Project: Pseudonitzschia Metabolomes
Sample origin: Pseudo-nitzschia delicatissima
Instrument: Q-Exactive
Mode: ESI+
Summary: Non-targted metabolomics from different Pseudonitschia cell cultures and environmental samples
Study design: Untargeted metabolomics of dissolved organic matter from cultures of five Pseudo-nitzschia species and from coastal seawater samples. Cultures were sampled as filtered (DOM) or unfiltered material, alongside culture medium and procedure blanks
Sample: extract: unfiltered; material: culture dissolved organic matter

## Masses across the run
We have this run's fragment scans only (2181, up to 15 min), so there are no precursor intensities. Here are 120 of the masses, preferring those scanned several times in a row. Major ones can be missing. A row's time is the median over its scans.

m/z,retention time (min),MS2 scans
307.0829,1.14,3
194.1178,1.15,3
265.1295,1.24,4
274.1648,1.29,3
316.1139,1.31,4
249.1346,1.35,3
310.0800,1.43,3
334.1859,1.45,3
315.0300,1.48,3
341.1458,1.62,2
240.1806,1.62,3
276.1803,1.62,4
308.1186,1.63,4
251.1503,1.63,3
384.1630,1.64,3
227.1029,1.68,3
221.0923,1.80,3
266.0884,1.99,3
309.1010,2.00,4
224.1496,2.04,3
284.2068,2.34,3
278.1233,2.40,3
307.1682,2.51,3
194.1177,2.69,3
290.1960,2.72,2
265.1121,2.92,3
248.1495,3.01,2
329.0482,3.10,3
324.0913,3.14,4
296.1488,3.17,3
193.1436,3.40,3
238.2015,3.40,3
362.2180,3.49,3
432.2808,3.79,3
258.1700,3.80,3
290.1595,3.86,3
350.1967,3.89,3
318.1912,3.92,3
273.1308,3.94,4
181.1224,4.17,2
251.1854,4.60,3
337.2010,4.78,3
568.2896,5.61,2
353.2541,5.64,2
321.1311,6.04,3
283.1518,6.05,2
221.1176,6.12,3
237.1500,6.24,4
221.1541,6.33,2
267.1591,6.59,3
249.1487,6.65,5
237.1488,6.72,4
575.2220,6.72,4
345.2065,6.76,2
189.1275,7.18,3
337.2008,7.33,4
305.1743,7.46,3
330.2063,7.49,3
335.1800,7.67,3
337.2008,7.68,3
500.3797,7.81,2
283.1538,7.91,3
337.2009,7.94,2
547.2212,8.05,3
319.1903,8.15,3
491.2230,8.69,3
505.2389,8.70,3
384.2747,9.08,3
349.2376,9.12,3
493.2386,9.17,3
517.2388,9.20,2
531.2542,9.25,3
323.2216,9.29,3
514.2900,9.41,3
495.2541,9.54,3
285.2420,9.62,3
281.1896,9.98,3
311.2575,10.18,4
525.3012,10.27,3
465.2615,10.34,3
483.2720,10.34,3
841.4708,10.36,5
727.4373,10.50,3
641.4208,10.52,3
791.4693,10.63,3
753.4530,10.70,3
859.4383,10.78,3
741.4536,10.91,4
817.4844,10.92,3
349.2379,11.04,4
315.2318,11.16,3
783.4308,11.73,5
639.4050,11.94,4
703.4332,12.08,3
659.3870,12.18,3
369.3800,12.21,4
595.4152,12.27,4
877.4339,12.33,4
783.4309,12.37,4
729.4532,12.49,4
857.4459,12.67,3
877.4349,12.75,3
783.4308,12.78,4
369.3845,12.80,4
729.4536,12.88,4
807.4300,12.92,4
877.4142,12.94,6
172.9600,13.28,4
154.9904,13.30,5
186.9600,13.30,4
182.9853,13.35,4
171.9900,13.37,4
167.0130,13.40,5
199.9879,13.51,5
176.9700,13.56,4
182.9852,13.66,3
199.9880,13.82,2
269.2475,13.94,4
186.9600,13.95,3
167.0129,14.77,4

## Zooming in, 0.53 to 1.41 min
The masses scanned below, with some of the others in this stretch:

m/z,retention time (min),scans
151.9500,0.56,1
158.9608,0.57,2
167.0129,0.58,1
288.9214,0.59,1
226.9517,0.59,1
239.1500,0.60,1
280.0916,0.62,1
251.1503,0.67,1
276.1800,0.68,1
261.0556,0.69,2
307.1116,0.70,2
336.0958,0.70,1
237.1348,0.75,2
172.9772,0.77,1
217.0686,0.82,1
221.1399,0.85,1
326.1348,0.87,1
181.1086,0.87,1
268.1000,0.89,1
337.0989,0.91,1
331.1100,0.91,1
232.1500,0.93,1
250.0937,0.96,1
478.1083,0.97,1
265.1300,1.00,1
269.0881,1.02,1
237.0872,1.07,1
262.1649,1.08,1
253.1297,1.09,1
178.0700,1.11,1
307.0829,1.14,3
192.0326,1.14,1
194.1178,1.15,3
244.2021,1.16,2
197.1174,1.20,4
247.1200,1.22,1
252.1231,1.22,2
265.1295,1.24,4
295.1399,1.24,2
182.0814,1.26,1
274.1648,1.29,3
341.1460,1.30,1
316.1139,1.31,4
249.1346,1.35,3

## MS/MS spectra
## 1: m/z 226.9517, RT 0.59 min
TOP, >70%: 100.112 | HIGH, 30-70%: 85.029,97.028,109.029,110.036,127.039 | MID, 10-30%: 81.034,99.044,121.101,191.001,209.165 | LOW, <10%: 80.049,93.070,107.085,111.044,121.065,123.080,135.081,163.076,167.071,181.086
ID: Reads as salt cluster ion. A better scan would help confirm this.

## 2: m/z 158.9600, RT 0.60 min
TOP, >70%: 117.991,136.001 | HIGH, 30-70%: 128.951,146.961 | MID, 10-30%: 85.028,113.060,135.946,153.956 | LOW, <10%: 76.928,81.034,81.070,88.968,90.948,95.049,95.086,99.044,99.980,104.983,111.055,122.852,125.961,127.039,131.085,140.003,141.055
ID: Reads as inorganic or metal-containing ion. A better scan would help confirm this.

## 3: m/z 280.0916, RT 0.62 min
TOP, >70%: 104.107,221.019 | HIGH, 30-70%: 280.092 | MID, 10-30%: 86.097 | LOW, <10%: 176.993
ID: [M+Na]+ of C8H20NO6P: Glycero-3-phosphocholine, C[N+](C)(C)CCOP(=O)([O-])OCC(O)CO. Likely class: Glycerophospholipids.
Chance of each structure for C8H20NO6P [M+Na]+:
- Glycero-3-phosphocholine, C[N+](C)(C)CCOP(=O)([O-])OCC(O)CO (0.98)
- something else (0.02)

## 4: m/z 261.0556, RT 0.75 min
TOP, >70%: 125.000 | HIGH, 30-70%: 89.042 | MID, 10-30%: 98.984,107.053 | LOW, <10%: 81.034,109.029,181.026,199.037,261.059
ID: Tentative formulas, best first: C7H18O6PS+ 0.25; C12H14NaO3S+ 0.15.

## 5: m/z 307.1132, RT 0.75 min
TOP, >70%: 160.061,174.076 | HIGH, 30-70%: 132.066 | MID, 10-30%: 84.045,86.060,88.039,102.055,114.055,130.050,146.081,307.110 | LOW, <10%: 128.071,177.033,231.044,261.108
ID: Likely formula C11H18N2O8 ([M+H]+, ion C11H19N2O8+). Likely class: Carboxylic acids and derivatives.
Chance of each structure for C11H18N2O8 [M+H]+:
- CC(C(=O)O)N(CCN(CC(=O)O)CC(=O)O)CC(=O)O (0.14)
- COC(=O)CN(CCN(CC(=O)O)CC(=O)O)CC(=O)O (in silico) (0.04)
- CC(CN(CC(=O)O)CC(=O)O)N(CC(=O)O)CC(=O)O (0.03)
- something else (0.79)

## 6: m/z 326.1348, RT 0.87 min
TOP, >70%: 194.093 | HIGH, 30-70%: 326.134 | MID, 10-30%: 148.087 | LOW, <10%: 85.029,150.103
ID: Losses from the precursor: C5H8O4 to 194.093. Best ion formula, uncertain: C14H20N3O6+.

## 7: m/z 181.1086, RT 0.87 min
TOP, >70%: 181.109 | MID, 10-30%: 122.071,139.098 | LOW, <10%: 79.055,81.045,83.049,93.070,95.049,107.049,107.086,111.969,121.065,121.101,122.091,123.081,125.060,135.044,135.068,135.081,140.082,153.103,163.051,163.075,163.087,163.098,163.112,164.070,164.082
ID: Losses from the precursor: C2H2O to 139.098. Tentatively N-[(4-amino-2-methylpyrimidin-5-yl)methyl]acetamide, CC(=O)NCc1cnc(C)nc1N (C8H12N4O, [M+H]+).
Chance of each structure for C8H12N4O [M+H]+:
- N-[(4-amino-2-methylpyrimidin-5-yl)methyl]acetamide, CC(=O)NCc1cnc(C)nc1N (0.61)
- something else (0.39)

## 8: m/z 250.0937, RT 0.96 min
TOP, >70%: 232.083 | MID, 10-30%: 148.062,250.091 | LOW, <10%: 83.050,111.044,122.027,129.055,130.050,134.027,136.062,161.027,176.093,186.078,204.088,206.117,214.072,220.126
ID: Likely formula C10H11N5O3 ([M+H]+, ion C10H12N5O3+).
Chance of each structure for C10H11N5O3 [M+H]+:
- O=C(O)C(=CCNc1ncnc2nc[nH]c12)CO (in silico) (0.08)
- 8,5'-Cyclo-2'-deoxyadenosine, Nc1ncnc2c1nc1n2C2CC(O)C(O2)C1O (0.06)
- something else (0.86)

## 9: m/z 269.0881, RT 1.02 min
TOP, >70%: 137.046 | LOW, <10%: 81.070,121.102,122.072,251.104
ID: Best formula C10H12N4O5 as [M+H]+; not identified further.

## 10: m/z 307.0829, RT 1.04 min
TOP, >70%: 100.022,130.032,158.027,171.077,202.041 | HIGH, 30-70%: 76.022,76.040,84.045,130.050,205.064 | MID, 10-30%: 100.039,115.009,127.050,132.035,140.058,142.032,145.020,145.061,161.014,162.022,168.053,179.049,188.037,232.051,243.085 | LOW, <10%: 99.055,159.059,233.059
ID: Losses from the precursor: C2H5NO2 to 232.051. By mass alone: 127.050 C5H7N2O2+, 100.039 C4H6NO2+, 99.055 C4H7N2O+, 84.045 C4H6NO+, 76.040 C2H6NO2+.

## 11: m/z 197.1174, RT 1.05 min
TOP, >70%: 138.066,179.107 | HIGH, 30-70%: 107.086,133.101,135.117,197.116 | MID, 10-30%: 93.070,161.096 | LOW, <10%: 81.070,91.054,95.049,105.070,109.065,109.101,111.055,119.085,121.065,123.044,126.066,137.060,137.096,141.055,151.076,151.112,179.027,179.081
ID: Losses from the precursor: H2O to 179.107, 2 H2O to 161.096, CH2O2 + H2O to 133.101. Tentatively Loliolide, CC1(C)CC(O)CC2(C)OC(=O)C=C12 (C11H16O3, [M+H]+). Likely class: Benzofurans.
Chance of each structure for C11H16O3 [M+H]+:
- Loliolide, CC1(C)CC(O)CC2(C)OC(=O)C=C12 (0.65)
- something else (0.35)

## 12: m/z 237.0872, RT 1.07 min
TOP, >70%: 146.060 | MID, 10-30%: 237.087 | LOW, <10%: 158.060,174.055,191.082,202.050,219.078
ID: The ion is C11H13N2O4+.
Chance of each structure for C11H12N2O4 [M+H]+:
- 3-(3-hydroxy-2-oxo-2,3-dihydro-1H-indol-3-yl)-alanine, NC(CC1(O)C(=O)Nc2ccccc21)C(=O)O (0.34)
- O=C(O)C(Cc1c[nH]c2ccc(O)cc12)NO (0.06)
- Formylkynurenine, NC(CC(=O)c1ccccc1NC=O)C(=O)O (0.04)
- something else (0.56)

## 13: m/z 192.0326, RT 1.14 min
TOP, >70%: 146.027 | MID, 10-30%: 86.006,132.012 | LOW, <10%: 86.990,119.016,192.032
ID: Likely formula C6H9NO4S ([M+H]+, ion C6H10NO4S+). Likely class: Carboxylic acids and derivatives.
Chance of each structure for C6H9NO4S [M+H]+:
- 4-methoxycarbonyl-1,3-thiazolidine-2-carboxylic acid, COC(=O)C1CSC(C(=O)O)N1 (0.32)
- 2-(carboxymethyl)-1,3-thiazolidine-4-carboxylic acid, O=C(O)CC1NC(C(=O)O)CS1 (0.14)
- 2-methoxycarbonyl-1,3-thiazolidine-4-carboxylic acid, COC(=O)C1NC(C(=O)O)CS1 (0.05)
- thiomorpholine-3,5-dicarboxylic acid, O=C(O)C1CSCC(C(=O)O)N1 (0.03)
- something else (0.46)

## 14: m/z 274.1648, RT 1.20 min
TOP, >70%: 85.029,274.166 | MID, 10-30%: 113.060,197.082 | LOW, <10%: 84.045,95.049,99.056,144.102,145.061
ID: Assigned ions: 197.082 C10H13O4+, 85.029 C4H5O2+. acylcarnitine; CAR 6:1;O; C13H23NO5; [M+H]+.

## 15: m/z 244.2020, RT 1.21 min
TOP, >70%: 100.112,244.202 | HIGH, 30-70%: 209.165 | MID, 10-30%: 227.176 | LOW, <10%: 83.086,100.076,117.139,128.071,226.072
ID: Losses from the precursor: NH3 to 227.176, H2O + NH3 to 209.165. Tentatively N'-(6-aminohexyl)hexanediamide, NCCCCCCNC(=O)CCCCC(N)=O (C12H25N3O2, [M+H]+).
Chance of each structure for C12H25N3O2 [M+H]+:
- N'-(6-aminohexyl)hexanediamide, NCCCCCCNC(=O)CCCCC(N)=O (0.52)
- something else (0.48)

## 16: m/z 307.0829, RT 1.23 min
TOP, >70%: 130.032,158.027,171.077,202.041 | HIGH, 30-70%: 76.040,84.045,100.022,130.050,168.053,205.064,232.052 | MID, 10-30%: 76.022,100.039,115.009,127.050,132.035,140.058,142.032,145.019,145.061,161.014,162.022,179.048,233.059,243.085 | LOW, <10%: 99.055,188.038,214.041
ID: Losses from the precursor: C2H5NO2 to 232.052. By mass alone: 127.050 C5H7N2O2+, 100.039 C4H6NO2+, 99.055 C4H7N2O+, 84.045 C4H6NO+, 76.040 C2H6NO2+.

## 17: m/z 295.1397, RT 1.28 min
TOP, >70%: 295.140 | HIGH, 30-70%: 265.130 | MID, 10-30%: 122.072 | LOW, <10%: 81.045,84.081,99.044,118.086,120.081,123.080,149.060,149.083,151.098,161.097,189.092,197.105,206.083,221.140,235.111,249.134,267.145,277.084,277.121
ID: Losses from the precursor: CH2O to 265.130. Best ion formula, uncertain: C13H19N4O4+.

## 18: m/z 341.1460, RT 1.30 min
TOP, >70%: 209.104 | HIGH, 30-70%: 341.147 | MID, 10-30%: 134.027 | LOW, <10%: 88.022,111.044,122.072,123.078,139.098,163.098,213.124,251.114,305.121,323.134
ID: Losses from the precursor: C5H8O4 to 209.104. Best ion formula, uncertain: C14H21N4O6+.

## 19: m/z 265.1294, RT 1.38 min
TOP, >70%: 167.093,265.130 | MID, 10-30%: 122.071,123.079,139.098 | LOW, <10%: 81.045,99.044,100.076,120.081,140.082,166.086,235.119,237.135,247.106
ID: The ion is C12H17N4O3+. A better scan would help confirm this.

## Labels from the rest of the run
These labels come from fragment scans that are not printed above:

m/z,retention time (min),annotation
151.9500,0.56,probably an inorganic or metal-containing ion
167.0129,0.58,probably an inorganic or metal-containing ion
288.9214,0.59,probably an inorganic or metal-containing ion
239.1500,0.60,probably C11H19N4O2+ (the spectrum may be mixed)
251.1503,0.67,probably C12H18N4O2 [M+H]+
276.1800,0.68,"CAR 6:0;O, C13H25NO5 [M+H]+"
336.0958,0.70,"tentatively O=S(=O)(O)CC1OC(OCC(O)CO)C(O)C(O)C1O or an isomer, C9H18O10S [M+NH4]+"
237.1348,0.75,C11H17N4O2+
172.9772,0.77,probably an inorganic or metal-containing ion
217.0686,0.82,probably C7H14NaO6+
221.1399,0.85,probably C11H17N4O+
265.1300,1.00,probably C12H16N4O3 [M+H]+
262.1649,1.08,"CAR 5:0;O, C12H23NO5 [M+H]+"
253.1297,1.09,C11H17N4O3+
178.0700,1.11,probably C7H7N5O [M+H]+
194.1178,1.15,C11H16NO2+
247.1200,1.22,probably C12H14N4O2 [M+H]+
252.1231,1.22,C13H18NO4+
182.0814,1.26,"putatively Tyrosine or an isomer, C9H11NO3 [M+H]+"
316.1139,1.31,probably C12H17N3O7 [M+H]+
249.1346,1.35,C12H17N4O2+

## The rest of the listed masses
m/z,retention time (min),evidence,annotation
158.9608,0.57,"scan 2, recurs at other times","probably an inorganic or metal-containing ion (perhaps background, or a peak's tail)"
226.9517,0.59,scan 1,probably a salt cluster ion
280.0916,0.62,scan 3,"Glycero-3-phosphocholine, C8H20NO6P [M+Na]+"
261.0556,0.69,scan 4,no label
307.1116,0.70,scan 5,probably C11H18N2O8 [M+H]+
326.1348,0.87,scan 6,tentatively C14H20N3O6+
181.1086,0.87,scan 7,"tentatively N-[(4-amino-2-methylpyrimidin-5-yl)methyl]acetamide, C8H12N4O [M+H]+"
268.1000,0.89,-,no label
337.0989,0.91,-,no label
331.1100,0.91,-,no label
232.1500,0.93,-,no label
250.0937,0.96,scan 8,probably C10H11N5O3 [M+H]+
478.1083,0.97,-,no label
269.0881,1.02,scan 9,probably C10H12N4O5 [M+H]+
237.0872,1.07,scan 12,C11H13N2O4+
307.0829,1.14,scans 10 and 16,no label
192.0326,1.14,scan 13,probably C6H9NO4S [M+H]+
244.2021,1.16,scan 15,"tentatively N'-(6-aminohexyl)hexanediamide, C12H25N3O2 [M+H]+, usually a lab contaminant"
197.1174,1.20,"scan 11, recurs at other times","tentatively Loliolide, C11H16O3 [M+H]+ (perhaps background, or a peak's tail)"
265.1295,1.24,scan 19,probably C12H17N4O3+
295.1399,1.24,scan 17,tentatively C13H19N4O4+
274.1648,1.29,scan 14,"CAR 6:1;O, C13H23NO5 [M+H]+"
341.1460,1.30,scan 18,tentatively C14H21N4O6+